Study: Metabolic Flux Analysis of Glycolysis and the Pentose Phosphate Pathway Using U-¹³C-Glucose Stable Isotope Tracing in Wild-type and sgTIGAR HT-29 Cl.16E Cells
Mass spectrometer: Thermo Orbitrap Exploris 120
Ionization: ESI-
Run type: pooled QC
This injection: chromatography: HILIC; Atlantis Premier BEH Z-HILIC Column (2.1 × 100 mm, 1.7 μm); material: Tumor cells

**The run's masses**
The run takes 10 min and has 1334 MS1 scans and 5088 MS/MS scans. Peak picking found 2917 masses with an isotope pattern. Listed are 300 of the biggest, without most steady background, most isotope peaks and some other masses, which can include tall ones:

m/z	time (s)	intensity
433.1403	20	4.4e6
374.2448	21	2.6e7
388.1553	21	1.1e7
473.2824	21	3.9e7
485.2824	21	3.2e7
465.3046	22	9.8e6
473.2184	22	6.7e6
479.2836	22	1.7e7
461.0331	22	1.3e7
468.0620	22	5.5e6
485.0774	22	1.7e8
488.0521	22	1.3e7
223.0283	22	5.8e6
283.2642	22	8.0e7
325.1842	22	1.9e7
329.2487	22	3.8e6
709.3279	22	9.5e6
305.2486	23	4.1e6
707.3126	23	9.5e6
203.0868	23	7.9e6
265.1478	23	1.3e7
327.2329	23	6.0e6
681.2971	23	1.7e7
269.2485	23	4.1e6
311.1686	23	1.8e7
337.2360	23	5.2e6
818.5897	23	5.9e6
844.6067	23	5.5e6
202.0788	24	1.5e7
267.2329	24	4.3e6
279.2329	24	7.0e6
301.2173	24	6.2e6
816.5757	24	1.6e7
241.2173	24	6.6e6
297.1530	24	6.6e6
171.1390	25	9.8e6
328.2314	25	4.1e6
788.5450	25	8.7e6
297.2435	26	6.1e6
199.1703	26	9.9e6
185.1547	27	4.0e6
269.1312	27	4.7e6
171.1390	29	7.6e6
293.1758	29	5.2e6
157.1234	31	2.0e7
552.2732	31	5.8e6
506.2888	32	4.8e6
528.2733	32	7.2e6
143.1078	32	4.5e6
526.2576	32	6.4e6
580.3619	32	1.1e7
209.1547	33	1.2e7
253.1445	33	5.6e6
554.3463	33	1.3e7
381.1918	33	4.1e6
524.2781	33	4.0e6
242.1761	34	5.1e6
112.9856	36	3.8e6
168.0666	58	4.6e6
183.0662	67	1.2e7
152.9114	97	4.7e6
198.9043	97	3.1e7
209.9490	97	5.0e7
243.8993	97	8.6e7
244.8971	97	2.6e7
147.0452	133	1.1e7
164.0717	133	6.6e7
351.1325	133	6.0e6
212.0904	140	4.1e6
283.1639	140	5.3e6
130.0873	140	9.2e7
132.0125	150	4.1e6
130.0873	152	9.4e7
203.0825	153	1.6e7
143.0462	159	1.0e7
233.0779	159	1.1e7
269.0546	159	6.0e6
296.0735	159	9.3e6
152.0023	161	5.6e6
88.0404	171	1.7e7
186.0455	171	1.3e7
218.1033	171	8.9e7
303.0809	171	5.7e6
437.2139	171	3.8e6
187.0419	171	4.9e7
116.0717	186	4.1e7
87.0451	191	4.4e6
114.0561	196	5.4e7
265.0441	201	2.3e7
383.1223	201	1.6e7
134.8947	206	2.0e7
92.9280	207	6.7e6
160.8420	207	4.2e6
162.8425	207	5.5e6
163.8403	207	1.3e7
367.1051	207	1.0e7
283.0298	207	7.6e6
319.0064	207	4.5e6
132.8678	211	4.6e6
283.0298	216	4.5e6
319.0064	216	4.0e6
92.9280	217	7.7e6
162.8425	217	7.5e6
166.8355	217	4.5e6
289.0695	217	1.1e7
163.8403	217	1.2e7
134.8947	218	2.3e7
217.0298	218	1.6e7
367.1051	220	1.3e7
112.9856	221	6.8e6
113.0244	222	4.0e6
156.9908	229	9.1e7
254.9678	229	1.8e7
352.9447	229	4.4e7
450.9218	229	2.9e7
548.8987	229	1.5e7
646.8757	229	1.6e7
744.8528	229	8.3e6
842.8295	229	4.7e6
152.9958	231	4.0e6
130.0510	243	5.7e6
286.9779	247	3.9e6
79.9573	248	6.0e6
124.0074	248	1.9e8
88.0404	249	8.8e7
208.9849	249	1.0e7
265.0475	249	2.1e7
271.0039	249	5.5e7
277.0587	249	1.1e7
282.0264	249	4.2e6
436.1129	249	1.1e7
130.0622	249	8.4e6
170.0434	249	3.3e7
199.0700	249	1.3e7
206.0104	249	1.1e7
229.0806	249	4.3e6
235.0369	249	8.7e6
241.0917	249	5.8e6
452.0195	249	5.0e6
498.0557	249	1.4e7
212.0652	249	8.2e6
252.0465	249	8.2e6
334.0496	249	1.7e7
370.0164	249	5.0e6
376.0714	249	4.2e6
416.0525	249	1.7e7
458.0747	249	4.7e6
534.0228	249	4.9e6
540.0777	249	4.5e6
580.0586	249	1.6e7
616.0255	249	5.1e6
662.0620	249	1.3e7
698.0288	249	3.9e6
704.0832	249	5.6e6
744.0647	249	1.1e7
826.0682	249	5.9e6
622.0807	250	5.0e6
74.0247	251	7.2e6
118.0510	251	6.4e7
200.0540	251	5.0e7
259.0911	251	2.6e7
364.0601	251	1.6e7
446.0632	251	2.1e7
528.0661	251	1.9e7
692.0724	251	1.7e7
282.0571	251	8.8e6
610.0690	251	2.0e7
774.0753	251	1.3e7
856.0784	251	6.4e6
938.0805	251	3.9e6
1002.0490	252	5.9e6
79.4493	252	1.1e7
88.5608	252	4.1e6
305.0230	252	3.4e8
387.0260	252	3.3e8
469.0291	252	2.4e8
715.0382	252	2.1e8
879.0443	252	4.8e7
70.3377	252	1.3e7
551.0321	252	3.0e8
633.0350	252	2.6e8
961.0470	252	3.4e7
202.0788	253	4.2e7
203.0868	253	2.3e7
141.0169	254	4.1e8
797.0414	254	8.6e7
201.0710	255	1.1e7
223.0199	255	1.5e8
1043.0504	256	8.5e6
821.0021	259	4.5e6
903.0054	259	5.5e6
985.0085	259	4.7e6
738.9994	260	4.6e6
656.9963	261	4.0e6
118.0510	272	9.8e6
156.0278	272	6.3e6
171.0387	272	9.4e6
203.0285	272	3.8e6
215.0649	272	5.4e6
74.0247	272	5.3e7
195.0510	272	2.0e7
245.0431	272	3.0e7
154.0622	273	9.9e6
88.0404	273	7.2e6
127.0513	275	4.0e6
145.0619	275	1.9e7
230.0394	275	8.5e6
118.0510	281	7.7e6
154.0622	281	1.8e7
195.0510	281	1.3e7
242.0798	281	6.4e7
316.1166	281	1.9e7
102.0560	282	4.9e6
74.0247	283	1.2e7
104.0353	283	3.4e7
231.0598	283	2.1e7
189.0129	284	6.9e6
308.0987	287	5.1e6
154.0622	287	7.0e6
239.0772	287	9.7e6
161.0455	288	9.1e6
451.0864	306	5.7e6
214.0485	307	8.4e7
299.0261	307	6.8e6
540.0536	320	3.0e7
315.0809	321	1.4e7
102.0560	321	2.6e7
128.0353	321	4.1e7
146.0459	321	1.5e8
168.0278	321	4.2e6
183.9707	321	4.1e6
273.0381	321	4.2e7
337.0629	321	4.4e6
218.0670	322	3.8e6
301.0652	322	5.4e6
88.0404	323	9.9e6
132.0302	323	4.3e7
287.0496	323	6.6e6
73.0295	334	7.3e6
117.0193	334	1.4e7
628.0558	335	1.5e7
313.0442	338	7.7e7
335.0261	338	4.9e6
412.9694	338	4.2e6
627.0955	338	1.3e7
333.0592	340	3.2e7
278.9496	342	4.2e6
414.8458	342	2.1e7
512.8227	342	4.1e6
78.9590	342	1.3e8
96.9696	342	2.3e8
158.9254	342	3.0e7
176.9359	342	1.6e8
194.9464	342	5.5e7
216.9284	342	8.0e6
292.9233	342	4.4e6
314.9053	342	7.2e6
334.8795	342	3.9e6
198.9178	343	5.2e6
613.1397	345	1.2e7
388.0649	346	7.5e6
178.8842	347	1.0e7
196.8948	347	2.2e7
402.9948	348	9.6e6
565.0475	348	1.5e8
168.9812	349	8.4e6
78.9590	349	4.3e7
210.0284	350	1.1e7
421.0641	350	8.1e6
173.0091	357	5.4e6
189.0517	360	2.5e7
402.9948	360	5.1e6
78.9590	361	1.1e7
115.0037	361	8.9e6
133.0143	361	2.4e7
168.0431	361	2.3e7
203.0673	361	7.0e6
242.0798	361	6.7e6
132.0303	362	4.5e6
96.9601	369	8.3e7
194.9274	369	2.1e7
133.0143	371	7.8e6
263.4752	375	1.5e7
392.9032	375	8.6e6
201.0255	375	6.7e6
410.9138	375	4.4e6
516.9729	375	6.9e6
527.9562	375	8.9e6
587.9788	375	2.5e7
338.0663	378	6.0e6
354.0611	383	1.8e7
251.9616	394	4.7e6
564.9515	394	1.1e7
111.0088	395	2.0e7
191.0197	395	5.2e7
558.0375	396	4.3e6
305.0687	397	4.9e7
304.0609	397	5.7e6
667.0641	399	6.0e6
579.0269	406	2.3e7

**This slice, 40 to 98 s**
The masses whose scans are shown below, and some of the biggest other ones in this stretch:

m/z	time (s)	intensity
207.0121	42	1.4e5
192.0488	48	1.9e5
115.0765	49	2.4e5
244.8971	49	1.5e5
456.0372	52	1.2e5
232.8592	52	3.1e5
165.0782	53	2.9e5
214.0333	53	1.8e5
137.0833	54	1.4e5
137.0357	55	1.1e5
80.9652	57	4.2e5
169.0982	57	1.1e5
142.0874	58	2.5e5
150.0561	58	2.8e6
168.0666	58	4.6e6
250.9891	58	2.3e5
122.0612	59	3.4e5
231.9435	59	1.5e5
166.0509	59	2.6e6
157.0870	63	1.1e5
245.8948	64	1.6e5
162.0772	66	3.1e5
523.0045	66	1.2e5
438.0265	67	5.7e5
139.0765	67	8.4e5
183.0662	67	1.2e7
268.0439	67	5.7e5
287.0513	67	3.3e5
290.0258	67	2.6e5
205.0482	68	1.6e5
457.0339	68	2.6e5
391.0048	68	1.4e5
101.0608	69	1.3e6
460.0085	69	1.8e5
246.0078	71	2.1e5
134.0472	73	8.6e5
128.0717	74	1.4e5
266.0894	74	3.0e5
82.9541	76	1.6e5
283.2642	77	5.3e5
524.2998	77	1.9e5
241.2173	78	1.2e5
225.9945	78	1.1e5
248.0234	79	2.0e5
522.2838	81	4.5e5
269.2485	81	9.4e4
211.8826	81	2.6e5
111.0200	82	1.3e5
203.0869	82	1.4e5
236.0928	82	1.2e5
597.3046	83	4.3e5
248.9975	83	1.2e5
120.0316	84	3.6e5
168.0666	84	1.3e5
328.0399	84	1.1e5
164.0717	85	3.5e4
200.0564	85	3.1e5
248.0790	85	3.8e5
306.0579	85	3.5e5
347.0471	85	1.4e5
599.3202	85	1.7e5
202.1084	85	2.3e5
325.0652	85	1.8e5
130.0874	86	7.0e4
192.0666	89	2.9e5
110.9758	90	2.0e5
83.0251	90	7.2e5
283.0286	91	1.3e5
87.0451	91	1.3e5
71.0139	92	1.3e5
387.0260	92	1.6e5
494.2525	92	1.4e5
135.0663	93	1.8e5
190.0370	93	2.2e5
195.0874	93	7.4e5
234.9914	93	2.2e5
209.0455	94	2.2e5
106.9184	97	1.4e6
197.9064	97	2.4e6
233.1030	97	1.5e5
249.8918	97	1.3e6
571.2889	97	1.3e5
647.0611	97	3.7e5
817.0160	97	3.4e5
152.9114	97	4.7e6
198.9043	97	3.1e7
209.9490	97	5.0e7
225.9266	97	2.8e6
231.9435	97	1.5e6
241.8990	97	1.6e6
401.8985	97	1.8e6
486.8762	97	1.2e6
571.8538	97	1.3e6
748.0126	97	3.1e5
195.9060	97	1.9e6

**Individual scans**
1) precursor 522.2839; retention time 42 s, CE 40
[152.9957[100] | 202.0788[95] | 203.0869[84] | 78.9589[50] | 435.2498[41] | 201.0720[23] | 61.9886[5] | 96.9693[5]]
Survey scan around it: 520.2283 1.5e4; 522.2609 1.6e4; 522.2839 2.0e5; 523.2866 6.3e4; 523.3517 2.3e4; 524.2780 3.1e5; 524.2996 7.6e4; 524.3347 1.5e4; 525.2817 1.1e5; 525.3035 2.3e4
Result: The ion is C24H45NO9P-. Confidence 1.00. Class: Glycerophospholipids.
Peak formulas, by exact mass: m/z 152.9957 C3H6O5P-; m/z 96.9693 H2O4P-; m/z 78.9589 O3P-

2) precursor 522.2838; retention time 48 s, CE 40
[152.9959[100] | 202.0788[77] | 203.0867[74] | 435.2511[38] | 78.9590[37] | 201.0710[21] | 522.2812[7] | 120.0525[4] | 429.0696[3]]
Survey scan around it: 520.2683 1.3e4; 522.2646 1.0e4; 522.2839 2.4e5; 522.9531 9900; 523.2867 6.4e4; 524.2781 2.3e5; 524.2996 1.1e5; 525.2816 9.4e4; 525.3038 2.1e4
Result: The ion is C24H45NO9P-. Confidence 1.00. Class: Glycerophospholipids.
Peak formulas, by exact mass: m/z 522.2812 C24H45NO9P- (precursor); m/z 435.2511 C21H40O7P- (C3H5NO2 lost); m/z 152.9959 C3H6O5P-; m/z 78.9590 O3P-

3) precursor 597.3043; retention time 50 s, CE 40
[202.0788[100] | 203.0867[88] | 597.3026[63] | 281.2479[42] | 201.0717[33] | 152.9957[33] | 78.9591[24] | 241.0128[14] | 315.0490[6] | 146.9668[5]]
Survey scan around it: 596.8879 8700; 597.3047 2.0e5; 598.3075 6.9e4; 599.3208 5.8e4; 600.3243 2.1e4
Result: Level 3: LPI 18:1 | C27H51O12P | [M-H]-.
Peak formulas, by exact mass: m/z 597.3026 C27H50O12P- (precursor); m/z 315.0490 C9H16O10P-; m/z 281.2479 C18H33O2-; m/z 241.0128 C6H10O8P-; m/z 152.9957 C3H6O5P-; m/z 78.9591 O3P-

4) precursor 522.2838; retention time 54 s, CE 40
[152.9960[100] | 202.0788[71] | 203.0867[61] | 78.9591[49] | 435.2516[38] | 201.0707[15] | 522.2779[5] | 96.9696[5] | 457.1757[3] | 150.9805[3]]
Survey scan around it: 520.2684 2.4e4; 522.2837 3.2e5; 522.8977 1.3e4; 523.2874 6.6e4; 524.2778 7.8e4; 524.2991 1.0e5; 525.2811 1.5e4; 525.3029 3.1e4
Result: Lipid LPS 18:1 (C24H46NO9P, [M-H]-); chains and positions are not fixed. Confidence 0.93.
Peak formulas, by exact mass: m/z 522.2779 C24H45NO9P- (precursor); m/z 435.2516 C21H40O7P- (C3H5NO2 lost); m/z 152.9960 C3H6O5P-; m/z 96.9696 H2O4P-; m/z 78.9591 O3P-

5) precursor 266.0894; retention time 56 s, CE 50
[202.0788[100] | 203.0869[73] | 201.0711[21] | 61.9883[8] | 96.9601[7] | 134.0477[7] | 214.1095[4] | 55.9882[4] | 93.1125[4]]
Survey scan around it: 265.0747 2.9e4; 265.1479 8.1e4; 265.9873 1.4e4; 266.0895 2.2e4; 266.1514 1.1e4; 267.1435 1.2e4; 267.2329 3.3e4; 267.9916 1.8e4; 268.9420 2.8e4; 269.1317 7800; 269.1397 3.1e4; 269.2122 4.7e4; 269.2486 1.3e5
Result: Best ion formula, uncertain: C10H12N5O4-. Much of the strong signal is not assigned to this ion. The spectrum may be mixed.

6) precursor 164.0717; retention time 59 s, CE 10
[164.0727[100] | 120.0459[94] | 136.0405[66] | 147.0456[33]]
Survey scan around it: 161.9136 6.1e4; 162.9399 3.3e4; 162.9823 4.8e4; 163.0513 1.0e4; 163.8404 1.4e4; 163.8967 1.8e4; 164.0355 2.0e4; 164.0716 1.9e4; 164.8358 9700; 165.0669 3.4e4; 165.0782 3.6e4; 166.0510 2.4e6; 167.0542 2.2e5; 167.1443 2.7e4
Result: Likely formula C9H11NO2 ([M-H]-, ion C9H10NO2-). Confidence 0.92.
Peak formulas, by exact mass: m/z 164.0727 C9H10NO2- (precursor); m/z 147.0456 C9H7O2- (NH3 lost); m/z 136.0405 C7H6NO2- (C2H4 lost); m/z 120.0459 C7H6NO- (C2H4O lost)

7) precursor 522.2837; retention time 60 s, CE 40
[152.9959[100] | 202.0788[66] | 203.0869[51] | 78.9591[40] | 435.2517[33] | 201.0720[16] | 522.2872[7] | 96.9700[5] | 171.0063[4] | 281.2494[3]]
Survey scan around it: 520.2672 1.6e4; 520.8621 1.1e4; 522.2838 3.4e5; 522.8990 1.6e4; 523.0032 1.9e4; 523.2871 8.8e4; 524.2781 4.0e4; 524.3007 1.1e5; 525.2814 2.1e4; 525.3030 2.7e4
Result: Lipid LPS 18:1 (C24H46NO9P, [M-H]-); chains and positions are not fixed. Confidence 0.93.
Peak formulas, by exact mass: m/z 522.2872 C24H45NO9P- (precursor); m/z 435.2517 C21H40O7P- (C3H5NO2 lost); m/z 152.9959 C3H6O5P-; m/z 96.9700 H2O4P-; m/z 78.9591 O3P-

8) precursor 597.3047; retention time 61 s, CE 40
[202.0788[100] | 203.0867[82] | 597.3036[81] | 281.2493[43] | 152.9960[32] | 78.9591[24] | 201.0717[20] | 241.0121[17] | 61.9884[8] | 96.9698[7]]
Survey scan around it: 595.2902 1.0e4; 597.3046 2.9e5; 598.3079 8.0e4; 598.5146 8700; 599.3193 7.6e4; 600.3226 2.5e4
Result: Level 3: LPI 18:1 | C27H51O12P | [M-H]-.
Peak formulas, by exact mass: m/z 597.3036 C27H50O12P- (precursor); m/z 281.2493 C18H33O2-; m/z 241.0121 C6H10O8P-; m/z 152.9960 C3H6O5P-; m/z 96.9698 H2O4P-; m/z 78.9591 O3P-

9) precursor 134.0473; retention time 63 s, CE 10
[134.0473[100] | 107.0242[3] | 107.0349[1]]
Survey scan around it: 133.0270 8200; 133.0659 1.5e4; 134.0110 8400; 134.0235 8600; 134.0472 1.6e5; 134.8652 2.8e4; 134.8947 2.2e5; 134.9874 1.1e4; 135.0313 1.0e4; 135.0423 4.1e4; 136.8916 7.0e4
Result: The ion is C5H4N5-. Confidence 1.00.

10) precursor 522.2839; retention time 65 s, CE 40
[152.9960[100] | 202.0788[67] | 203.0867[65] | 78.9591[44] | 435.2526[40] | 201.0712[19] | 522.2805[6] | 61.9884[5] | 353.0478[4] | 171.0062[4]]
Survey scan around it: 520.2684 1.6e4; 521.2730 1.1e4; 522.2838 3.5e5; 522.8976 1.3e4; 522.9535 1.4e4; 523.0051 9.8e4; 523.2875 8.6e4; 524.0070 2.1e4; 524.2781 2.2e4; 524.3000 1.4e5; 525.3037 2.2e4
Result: Lipid LPS 18:1 (C24H46NO9P, [M-H]-); chains and positions are not fixed. Confidence 0.93.
Peak formulas, by exact mass: m/z 522.2805 C24H45NO9P- (precursor); m/z 435.2526 C21H40O7P- (C3H5NO2 lost); m/z 152.9960 C3H6O5P-; m/z 78.9591 O3P-

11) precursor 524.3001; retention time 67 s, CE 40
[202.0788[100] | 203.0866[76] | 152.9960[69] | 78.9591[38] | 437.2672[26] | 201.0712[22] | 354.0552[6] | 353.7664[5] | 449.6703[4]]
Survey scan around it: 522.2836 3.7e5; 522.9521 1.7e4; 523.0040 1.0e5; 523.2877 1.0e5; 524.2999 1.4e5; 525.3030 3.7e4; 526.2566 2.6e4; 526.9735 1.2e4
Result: The ion is C24H47NO9P-. Confidence 1.00. Class: Glycerophospholipids.
Peak formulas, by exact mass: m/z 437.2672 C21H42O7P- (C3H5NO2 lost); m/z 152.9960 C3H6O5P-; m/z 78.9591 O3P-

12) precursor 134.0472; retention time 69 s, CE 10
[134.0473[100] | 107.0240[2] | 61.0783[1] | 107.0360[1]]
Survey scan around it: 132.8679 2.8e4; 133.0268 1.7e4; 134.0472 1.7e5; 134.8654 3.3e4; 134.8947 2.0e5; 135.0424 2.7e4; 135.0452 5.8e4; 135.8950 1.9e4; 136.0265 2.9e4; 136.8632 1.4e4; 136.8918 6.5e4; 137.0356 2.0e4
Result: The ion is C5H4N5-. Confidence 1.00.
Peak formulas, by exact mass: m/z 134.0473 C5H4N5- (precursor); m/z 107.0360 C4H3N4- (HCN lost)

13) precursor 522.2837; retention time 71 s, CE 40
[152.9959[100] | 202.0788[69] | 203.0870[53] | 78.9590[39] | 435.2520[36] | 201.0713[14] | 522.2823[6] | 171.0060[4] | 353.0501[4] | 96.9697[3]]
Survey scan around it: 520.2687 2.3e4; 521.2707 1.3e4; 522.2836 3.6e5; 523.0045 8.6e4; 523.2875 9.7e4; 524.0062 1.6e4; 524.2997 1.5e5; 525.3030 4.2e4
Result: Lipid LPS 18:1 (C24H46NO9P, [M-H]-); chains and positions are not fixed. Confidence 0.93.
Peak formulas, by exact mass: m/z 522.2823 C24H45NO9P- (precursor); m/z 435.2520 C21H40O7P- (C3H5NO2 lost); m/z 171.0060 C3H8O6P-; m/z 152.9959 C3H6O5P-; m/z 78.9590 O3P-

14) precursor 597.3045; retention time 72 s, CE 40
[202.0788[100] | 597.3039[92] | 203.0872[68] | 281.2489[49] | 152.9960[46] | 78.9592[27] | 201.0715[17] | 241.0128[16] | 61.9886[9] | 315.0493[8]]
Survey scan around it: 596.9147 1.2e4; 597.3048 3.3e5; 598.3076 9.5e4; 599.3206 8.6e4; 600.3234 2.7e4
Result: Lipid: LPI 18:1 (C27H51O12P, [M-H]-).
Peak formulas, by exact mass: m/z 597.3039 C27H50O12P- (precursor); m/z 315.0493 C9H16O10P-; m/z 281.2489 C18H33O2-; m/z 241.0128 C6H10O8P-; m/z 152.9960 C3H6O5P-; m/z 78.9592 O3P-

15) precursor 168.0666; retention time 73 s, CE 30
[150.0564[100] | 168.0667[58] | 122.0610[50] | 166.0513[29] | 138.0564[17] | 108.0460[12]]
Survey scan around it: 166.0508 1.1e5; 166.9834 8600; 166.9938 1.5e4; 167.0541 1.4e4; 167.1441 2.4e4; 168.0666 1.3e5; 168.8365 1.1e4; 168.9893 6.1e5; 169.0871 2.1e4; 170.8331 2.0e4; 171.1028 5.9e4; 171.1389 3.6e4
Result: [M-H]- of pyridoxine (C8H11NO3); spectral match. Cc1ncc(CO)c(CO)c1O. (Pyridines and derivatives).
Peak formulas, by exact mass: m/z 168.0667 C8H10NO3- (precursor); m/z 150.0564 C8H8NO2- (H2O lost); m/z 138.0564 C7H8NO2- (CH2O lost); m/z 122.0610 C7H8NO- (CH2O2 lost); m/z 108.0460 C6H6NO- (C2H4O2 lost)

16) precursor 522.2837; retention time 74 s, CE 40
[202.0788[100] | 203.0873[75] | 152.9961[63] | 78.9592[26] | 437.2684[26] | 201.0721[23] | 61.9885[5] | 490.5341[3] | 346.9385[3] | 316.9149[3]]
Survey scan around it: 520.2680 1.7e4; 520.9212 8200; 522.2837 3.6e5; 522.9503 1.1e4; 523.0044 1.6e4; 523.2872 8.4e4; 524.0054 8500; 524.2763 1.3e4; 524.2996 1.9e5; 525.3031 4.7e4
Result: Lipid LPS 18:1 (C24H46NO9P, [M-H]-); chains and positions are not fixed. Confidence 0.91.
Peak formulas, by exact mass: m/z 437.2684 C21H42O7P- (C3H3NO2 lost); m/z 152.9961 C3H6O5P-; m/z 78.9592 O3P-

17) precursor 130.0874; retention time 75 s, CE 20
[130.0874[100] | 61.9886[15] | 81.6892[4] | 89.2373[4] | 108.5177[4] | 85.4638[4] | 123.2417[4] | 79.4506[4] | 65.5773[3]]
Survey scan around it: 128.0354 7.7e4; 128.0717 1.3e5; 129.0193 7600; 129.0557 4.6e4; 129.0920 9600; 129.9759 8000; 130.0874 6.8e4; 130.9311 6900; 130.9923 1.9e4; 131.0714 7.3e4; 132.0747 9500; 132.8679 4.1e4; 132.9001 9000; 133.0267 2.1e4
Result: Best ion formula, uncertain: C6H12NO2-. This scan alone may not settle the call.

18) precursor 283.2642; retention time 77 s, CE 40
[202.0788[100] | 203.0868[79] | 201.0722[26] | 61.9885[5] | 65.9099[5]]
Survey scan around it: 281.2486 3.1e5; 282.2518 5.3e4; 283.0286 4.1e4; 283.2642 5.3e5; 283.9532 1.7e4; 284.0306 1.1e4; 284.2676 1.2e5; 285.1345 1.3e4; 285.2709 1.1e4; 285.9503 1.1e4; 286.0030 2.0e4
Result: The ion is C18H35O2-. Much of the strong signal is not assigned to this ion.

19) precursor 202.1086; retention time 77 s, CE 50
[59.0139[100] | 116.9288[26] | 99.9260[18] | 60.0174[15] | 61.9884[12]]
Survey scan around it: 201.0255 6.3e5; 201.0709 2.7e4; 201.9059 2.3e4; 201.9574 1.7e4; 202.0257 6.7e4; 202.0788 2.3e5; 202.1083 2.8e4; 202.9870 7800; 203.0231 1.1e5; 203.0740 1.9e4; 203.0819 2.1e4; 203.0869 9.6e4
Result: The ion is C9H16NO4-. Confidence 0.99.
Peak formulas, by exact mass: m/z 59.0139 C2H3O2- (C7H13NO2 lost)

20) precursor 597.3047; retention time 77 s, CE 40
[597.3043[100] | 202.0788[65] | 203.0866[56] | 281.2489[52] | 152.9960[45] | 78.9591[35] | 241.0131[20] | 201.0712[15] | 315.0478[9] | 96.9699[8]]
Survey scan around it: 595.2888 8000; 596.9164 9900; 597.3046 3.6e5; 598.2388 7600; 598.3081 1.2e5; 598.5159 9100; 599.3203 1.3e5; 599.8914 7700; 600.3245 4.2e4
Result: Lipid: LPI 18:1 (C27H51O12P, [M-H]-). The chain is known only by its carbons and double bonds.
Peak formulas, by exact mass: m/z 597.3043 C27H50O12P- (precursor); m/z 315.0478 C9H16O10P-; m/z 281.2489 C18H33O2-; m/z 152.9960 C3H6O5P-; m/z 96.9699 H2O4P-; m/z 78.9591 O3P-

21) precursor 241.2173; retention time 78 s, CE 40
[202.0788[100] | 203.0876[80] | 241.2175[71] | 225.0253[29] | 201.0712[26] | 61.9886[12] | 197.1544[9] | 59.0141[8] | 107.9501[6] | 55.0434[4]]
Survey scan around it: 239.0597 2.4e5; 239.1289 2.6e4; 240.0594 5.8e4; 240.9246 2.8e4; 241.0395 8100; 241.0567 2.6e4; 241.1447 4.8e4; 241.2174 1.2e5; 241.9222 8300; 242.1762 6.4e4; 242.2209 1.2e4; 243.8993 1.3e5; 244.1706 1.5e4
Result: The ion is C15H29O2-. Much of the strong signal is not assigned to this ion.

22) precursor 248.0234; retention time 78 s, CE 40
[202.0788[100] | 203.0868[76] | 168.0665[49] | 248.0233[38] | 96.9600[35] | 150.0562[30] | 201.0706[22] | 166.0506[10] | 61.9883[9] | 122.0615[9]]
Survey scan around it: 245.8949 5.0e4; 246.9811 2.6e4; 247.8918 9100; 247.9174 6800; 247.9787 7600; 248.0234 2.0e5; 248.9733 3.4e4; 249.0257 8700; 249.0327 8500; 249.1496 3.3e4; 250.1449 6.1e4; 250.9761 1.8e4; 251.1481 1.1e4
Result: Precursor loses SO3 to 168.0665. Low-mass fragments fit 168.0665 C8H10NO3-, 166.0506 C8H8NO3-, 122.0615 C7H8NO-. Formula: undetermined. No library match.

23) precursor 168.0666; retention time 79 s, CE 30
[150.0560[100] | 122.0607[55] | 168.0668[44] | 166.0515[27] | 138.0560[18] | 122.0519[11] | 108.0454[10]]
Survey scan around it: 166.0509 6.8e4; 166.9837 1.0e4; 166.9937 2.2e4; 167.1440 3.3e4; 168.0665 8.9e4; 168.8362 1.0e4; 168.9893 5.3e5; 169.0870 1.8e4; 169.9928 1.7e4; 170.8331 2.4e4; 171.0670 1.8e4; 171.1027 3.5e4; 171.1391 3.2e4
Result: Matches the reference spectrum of pyridoxine. Formula C8H11NO3, ion [M-H]-, structure Cc1ncc(CO)c(CO)c1O. Belongs to Organoheterocyclic compounds / Pyridines and derivatives.
Peak formulas, by exact mass: m/z 168.0668 C8H10NO3- (precursor); m/z 150.0560 C8H8NO2- (H2O lost); m/z 138.0560 C7H8NO2- (CH2O lost); m/z 122.0607 C7H8NO- (CH2O2 lost); m/z 108.0454 C6H6NO- (C2H4O2 lost)

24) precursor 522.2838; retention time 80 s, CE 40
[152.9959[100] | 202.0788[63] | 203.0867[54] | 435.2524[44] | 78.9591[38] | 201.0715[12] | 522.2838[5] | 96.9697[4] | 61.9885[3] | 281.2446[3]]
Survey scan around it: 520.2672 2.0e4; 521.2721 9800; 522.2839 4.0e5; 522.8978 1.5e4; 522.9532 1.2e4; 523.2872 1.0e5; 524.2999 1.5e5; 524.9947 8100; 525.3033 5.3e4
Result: Lipid LPS 18:1 (C24H46NO9P, [M-H]-); chains and positions are not fixed. Confidence 0.93.
Peak formulas, by exact mass: m/z 522.2838 C24H45NO9P- (precursor); m/z 435.2524 C21H40O7P- (C3H5NO2 lost); m/z 152.9959 C3H6O5P-; m/z 78.9591 O3P-

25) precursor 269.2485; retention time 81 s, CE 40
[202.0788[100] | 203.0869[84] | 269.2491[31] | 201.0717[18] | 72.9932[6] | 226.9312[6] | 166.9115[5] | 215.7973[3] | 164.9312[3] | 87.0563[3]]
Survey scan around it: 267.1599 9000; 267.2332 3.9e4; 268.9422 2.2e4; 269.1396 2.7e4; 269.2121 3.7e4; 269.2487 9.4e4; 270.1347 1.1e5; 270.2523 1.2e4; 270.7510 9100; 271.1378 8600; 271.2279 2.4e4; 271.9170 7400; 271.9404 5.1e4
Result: Best ion formula, uncertain: C17H33O2-. Much of the strong signal is not assigned to this ion.

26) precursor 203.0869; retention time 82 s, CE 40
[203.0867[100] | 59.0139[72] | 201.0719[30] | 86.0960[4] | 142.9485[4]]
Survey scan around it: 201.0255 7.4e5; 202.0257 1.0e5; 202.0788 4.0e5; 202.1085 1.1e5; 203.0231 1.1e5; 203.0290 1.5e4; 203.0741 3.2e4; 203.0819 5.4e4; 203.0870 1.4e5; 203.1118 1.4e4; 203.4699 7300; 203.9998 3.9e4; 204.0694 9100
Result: The ion is C16H11-. May be an in-source fragment. The spectrum may be mixed.

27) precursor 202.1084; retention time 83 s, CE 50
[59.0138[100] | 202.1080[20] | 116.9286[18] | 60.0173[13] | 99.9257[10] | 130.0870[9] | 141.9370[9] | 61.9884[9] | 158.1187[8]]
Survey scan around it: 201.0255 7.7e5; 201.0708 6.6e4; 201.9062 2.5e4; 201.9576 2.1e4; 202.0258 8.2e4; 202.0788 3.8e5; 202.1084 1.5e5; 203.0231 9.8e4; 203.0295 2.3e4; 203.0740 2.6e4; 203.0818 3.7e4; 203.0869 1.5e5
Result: The ion is C9H16NO4-. Confidence 0.99.
Peak formulas, by exact mass: m/z 202.1080 C9H16NO4- (precursor); m/z 158.1187 C8H16NO2- (CO2 lost); m/z 130.0870 C6H12NO2- (C3H4O2 lost); m/z 59.0138 C2H3O2- (C7H13NO2 lost)

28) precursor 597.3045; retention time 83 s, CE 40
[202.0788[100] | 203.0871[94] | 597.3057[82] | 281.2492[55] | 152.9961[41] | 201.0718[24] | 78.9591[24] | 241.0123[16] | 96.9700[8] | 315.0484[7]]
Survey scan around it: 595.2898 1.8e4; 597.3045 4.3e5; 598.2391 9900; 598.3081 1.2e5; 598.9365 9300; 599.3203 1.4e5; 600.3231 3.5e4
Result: LPI 18:1, C27H51O12P, [M-H]-; lysophosphatidylinositol by its class-specific fragments.
Peak formulas, by exact mass: m/z 597.3057 C27H50O12P- (precursor); m/z 315.0484 C9H16O10P-; m/z 281.2492 C18H33O2-; m/z 241.0123 C6H10O8P-; m/z 152.9961 C3H6O5P-; m/z 96.9700 H2O4P-; m/z 78.9591 O3P-

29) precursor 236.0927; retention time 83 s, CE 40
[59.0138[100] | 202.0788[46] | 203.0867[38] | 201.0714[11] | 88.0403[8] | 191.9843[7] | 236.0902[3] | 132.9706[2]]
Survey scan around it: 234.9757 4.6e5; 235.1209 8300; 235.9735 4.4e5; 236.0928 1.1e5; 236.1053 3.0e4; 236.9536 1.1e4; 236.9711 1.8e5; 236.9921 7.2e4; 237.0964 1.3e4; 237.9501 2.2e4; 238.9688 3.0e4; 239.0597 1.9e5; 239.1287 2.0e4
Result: Low-mass fragments fit 88.0403 C3H6NO2-, 59.0138 C2H3O2-. Formula: undetermined. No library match. The spectrum may be mixed.

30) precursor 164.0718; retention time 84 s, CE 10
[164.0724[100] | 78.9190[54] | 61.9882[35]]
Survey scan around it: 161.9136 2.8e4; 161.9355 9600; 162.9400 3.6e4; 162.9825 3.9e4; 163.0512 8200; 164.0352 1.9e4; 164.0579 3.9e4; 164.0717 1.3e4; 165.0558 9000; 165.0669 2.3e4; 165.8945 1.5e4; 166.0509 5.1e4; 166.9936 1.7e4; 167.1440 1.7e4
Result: The ion is C9H10NO2-. This scan alone may not settle the call. The spectrum may be mixed.

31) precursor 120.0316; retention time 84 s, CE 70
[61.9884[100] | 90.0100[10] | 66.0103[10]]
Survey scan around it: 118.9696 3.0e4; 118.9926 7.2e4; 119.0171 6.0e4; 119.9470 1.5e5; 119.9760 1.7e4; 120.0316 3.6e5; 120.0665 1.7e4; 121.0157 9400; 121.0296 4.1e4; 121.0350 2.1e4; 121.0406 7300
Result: Best ion formula, uncertain: C4H2N5-. This scan alone may not settle the call. Much of the strong signal is not assigned to this ion.

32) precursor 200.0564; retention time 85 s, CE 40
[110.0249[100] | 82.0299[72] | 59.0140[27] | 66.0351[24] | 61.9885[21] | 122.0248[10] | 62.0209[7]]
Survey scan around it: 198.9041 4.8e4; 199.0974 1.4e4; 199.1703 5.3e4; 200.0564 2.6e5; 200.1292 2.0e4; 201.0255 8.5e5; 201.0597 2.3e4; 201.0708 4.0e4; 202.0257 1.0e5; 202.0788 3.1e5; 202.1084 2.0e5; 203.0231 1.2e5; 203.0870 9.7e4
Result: The ion is C8H10NO5-. This scan alone may not settle the call. Confidence 0.95.
Peak formulas, by exact mass: m/z 122.0248 C6H4NO2- (C2H6O3 lost); m/z 110.0249 C5H4NO2- (C3H6O3 lost); m/z 82.0299 C4H4NO- (C4H6O4 lost); m/z 66.0351 C4H4N- (C4H6O5 lost); m/z 59.0140 C2H3O2- (C6H7NO3 lost)

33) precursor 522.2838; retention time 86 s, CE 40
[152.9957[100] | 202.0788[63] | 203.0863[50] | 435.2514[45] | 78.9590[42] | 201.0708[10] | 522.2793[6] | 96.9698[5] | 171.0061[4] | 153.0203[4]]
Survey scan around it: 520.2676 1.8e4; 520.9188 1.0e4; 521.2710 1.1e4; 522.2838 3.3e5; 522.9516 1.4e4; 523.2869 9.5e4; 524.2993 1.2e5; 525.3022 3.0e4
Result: Lipid LPS 18:1 (C24H46NO9P, [M-H]-); chains and positions are not fixed. Confidence 0.93.
Peak formulas, by exact mass: m/z 522.2793 C24H45NO9P- (precursor); m/z 435.2514 C21H40O7P- (C3H5NO2 lost); m/z 152.9957 C3H6O5P-; m/z 96.9698 H2O4P-; m/z 78.9590 O3P-

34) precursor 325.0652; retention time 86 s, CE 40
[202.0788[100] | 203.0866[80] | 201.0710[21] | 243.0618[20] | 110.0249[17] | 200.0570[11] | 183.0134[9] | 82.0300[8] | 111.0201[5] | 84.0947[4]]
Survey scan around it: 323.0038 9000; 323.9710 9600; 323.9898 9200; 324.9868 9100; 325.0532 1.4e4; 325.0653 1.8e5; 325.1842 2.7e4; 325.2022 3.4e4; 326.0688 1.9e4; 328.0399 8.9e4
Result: Formula candidates: C17H13N2O3S-, score 0.80. Top candidate: [M-H]- of C17H14N2O3S. If C17H13N2O3S-: assigned product ions: 111.0201 C4H3N2O2-, 110.0249 C5H4NO2-, 82.0300 C4H4NO-. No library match.

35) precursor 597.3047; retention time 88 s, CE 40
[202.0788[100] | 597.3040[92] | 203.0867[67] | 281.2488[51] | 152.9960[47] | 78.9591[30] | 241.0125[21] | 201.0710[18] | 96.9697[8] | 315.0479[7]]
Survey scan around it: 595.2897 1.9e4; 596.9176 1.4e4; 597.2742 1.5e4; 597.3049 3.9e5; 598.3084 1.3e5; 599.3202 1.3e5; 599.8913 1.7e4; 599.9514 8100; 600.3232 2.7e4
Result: Lipid: LPI 18:1 (C27H51O12P, [M-H]-). The chain is known only by its carbons and double bonds.
Peak formulas, by exact mass: m/z 597.3040 C27H50O12P- (precursor); m/z 315.0479 C9H16O10P-; m/z 281.2488 C18H33O2-; m/z 241.0125 C6H10O8P-; m/z 152.9960 C3H6O5P-; m/z 96.9697 H2O4P-; m/z 78.9591 O3P-

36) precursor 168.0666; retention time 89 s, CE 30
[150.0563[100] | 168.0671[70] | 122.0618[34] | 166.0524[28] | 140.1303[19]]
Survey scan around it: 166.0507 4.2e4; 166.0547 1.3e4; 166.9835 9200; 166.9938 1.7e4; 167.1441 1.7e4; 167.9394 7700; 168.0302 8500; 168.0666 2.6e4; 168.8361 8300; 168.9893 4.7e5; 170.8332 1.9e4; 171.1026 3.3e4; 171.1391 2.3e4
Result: The ion is C8H10NO3-. Confidence 1.00. Class: Pyridines and derivatives.
Peak formulas, by exact mass: m/z 168.0671 C8H10NO3- (precursor); m/z 150.0563 C8H8NO2- (H2O lost); m/z 122.0618 C7H8NO- (CH2O2 lost)

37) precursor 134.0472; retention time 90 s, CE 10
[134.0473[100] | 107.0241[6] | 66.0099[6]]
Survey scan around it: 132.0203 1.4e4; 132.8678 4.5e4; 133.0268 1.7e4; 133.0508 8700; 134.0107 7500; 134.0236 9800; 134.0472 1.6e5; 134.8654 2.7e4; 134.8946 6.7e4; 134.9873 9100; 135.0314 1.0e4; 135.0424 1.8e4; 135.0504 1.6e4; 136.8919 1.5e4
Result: The ion is C5H4N5-. Confidence 1.00.

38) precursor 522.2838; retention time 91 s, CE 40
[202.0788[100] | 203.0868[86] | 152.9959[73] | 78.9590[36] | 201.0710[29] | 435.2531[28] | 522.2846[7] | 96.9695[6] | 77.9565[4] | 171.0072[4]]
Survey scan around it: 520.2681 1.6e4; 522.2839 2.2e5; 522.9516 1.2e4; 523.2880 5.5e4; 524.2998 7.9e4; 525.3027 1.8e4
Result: Lipid LPS 18:1 (C24H46NO9P, [M-H]-); chains and positions are not fixed. Confidence 0.93.
Peak formulas, by exact mass: m/z 522.2846 C24H45NO9P- (precursor); m/z 152.9959 C3H6O5P-; m/z 96.9695 H2O4P-; m/z 78.9590 O3P-

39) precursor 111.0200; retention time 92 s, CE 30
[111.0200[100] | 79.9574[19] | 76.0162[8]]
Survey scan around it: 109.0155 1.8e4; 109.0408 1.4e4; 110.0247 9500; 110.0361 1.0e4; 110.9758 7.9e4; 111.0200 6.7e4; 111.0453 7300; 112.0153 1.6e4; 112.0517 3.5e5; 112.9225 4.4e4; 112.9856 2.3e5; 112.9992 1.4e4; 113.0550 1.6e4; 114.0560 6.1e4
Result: Best ion formula, uncertain: C4H3N2O2-. This ion alone may not settle the call. The spectrum may be mixed.

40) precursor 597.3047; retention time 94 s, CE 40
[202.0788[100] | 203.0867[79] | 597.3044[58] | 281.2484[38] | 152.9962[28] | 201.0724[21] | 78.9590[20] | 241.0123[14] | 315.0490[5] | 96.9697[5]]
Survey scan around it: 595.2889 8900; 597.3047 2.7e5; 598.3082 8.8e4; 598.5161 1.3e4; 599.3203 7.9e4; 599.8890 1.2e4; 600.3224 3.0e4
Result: [M-H]- of LPI 18:1, C27H51O12P (rule-based lipid annotation).
Peak formulas, by exact mass: m/z 597.3044 C27H50O12P- (precursor); m/z 315.0490 C9H16O10P-; m/z 281.2484 C18H33O2-; m/z 241.0123 C6H10O8P-; m/z 152.9962 C3H6O5P-; m/z 96.9697 H2O4P-; m/z 78.9590 O3P-

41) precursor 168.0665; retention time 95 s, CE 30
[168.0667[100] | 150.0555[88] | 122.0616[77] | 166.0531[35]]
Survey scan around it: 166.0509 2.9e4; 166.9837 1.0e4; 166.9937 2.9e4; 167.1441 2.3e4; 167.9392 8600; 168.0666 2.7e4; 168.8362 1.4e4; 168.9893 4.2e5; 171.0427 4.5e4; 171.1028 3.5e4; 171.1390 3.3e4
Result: The ion is C8H10NO3-. Confidence 1.00. Class: Pyridines and derivatives.
Peak formulas, by exact mass: m/z 168.0667 C8H10NO3- (precursor); m/z 150.0555 C8H8NO2- (H2O lost); m/z 122.0616 C7H8NO- (CH2O2 lost)

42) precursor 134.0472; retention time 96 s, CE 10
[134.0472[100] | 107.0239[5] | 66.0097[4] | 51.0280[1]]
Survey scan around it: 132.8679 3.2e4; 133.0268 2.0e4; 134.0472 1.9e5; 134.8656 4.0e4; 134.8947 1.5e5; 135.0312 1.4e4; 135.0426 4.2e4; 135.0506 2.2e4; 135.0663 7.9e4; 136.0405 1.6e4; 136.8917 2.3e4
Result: The ion is C5H4N5-. Confidence 0.99.

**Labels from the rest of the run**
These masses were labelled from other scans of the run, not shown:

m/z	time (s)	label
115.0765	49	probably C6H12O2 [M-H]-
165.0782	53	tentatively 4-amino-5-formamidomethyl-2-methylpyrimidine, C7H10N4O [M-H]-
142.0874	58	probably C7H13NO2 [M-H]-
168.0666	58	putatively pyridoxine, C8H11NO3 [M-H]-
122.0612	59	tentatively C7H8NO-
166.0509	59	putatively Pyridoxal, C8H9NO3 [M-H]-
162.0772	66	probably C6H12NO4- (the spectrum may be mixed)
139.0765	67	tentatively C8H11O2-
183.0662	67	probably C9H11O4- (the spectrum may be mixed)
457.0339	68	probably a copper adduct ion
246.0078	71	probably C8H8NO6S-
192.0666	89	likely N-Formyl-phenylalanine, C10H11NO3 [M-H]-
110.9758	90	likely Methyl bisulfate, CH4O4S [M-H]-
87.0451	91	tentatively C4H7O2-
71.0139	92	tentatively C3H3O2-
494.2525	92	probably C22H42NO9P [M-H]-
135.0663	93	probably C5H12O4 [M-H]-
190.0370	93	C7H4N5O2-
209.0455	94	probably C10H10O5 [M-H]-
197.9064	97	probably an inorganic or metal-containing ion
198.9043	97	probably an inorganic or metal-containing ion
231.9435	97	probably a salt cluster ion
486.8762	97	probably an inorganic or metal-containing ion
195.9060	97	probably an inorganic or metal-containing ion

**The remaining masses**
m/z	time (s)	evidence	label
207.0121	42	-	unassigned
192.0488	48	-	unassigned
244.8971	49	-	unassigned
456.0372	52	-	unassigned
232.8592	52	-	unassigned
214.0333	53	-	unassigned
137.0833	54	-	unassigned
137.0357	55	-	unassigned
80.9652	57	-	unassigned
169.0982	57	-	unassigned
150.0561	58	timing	probably [M-H-H2O]- of the molecule that gives 168.0666 (putatively pyridoxine)
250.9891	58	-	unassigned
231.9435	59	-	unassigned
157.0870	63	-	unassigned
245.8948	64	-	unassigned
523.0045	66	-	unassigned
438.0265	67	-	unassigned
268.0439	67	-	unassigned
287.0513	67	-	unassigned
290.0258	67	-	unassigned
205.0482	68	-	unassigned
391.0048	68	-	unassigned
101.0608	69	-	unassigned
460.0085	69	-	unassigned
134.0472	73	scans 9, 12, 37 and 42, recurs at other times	C5H4N5- (perhaps background, or a peak's tail)
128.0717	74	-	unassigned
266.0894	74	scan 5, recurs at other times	tentatively C10H12N5O4- (the spectrum may be mixed) (perhaps background, or a peak's tail)
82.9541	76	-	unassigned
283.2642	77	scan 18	probably C18H35O2- (the spectrum may be mixed)
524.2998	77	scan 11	C24H47NO9P-
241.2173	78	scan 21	probably C15H29O2- (the spectrum may be mixed)
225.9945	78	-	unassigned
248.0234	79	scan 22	unassigned
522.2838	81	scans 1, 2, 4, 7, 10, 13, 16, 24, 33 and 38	LPS 18:1, C24H46NO9P [M-H]-
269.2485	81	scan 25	tentatively C17H33O2- (the spectrum may be mixed)
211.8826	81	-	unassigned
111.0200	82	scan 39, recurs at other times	tentatively C4H3N2O2- (the spectrum may be mixed) (perhaps background, or a peak's tail)
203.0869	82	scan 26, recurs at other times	probably C16H11- (the spectrum may be mixed) (perhaps background, or a peak's tail)
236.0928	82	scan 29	unassigned
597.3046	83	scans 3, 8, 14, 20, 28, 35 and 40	LPI 18:1, C27H51O12P [M-H]-
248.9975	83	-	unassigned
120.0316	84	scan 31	tentatively C4H2N5- (the spectrum may be mixed)
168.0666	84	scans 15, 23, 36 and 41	putatively pyridoxine, C8H11NO3 [M-H]-
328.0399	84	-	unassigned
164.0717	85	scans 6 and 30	probably C9H11NO2 [M-H]-
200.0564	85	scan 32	probably C8H10NO5-
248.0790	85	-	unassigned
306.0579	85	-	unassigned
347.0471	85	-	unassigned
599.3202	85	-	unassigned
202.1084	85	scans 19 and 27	C9H16NO4-
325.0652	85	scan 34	unassigned
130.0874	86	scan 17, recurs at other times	tentatively C6H12NO2- (perhaps background, or a peak's tail)
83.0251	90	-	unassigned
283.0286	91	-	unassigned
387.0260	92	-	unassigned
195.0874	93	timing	probably [M+CH3COO]- of the molecule that gives 135.0663 (C5H12O4)
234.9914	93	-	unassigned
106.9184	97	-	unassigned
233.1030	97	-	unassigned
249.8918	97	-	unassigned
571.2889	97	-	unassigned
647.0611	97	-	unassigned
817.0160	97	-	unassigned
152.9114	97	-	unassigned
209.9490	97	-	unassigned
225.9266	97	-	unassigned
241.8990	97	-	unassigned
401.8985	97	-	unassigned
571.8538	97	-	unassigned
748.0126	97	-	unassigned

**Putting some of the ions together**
- At 58 s, 2 masses probably come from one molecule, putatively pyridoxine (C8H11NO3): 168.0666 [M-H]- and 150.0561 [M-H-H2O]-.
- At 93 s, 2 masses probably come from one molecule, C5H12O4: 135.0663 [M-H]- and 195.0874 [M+CH3COO]-.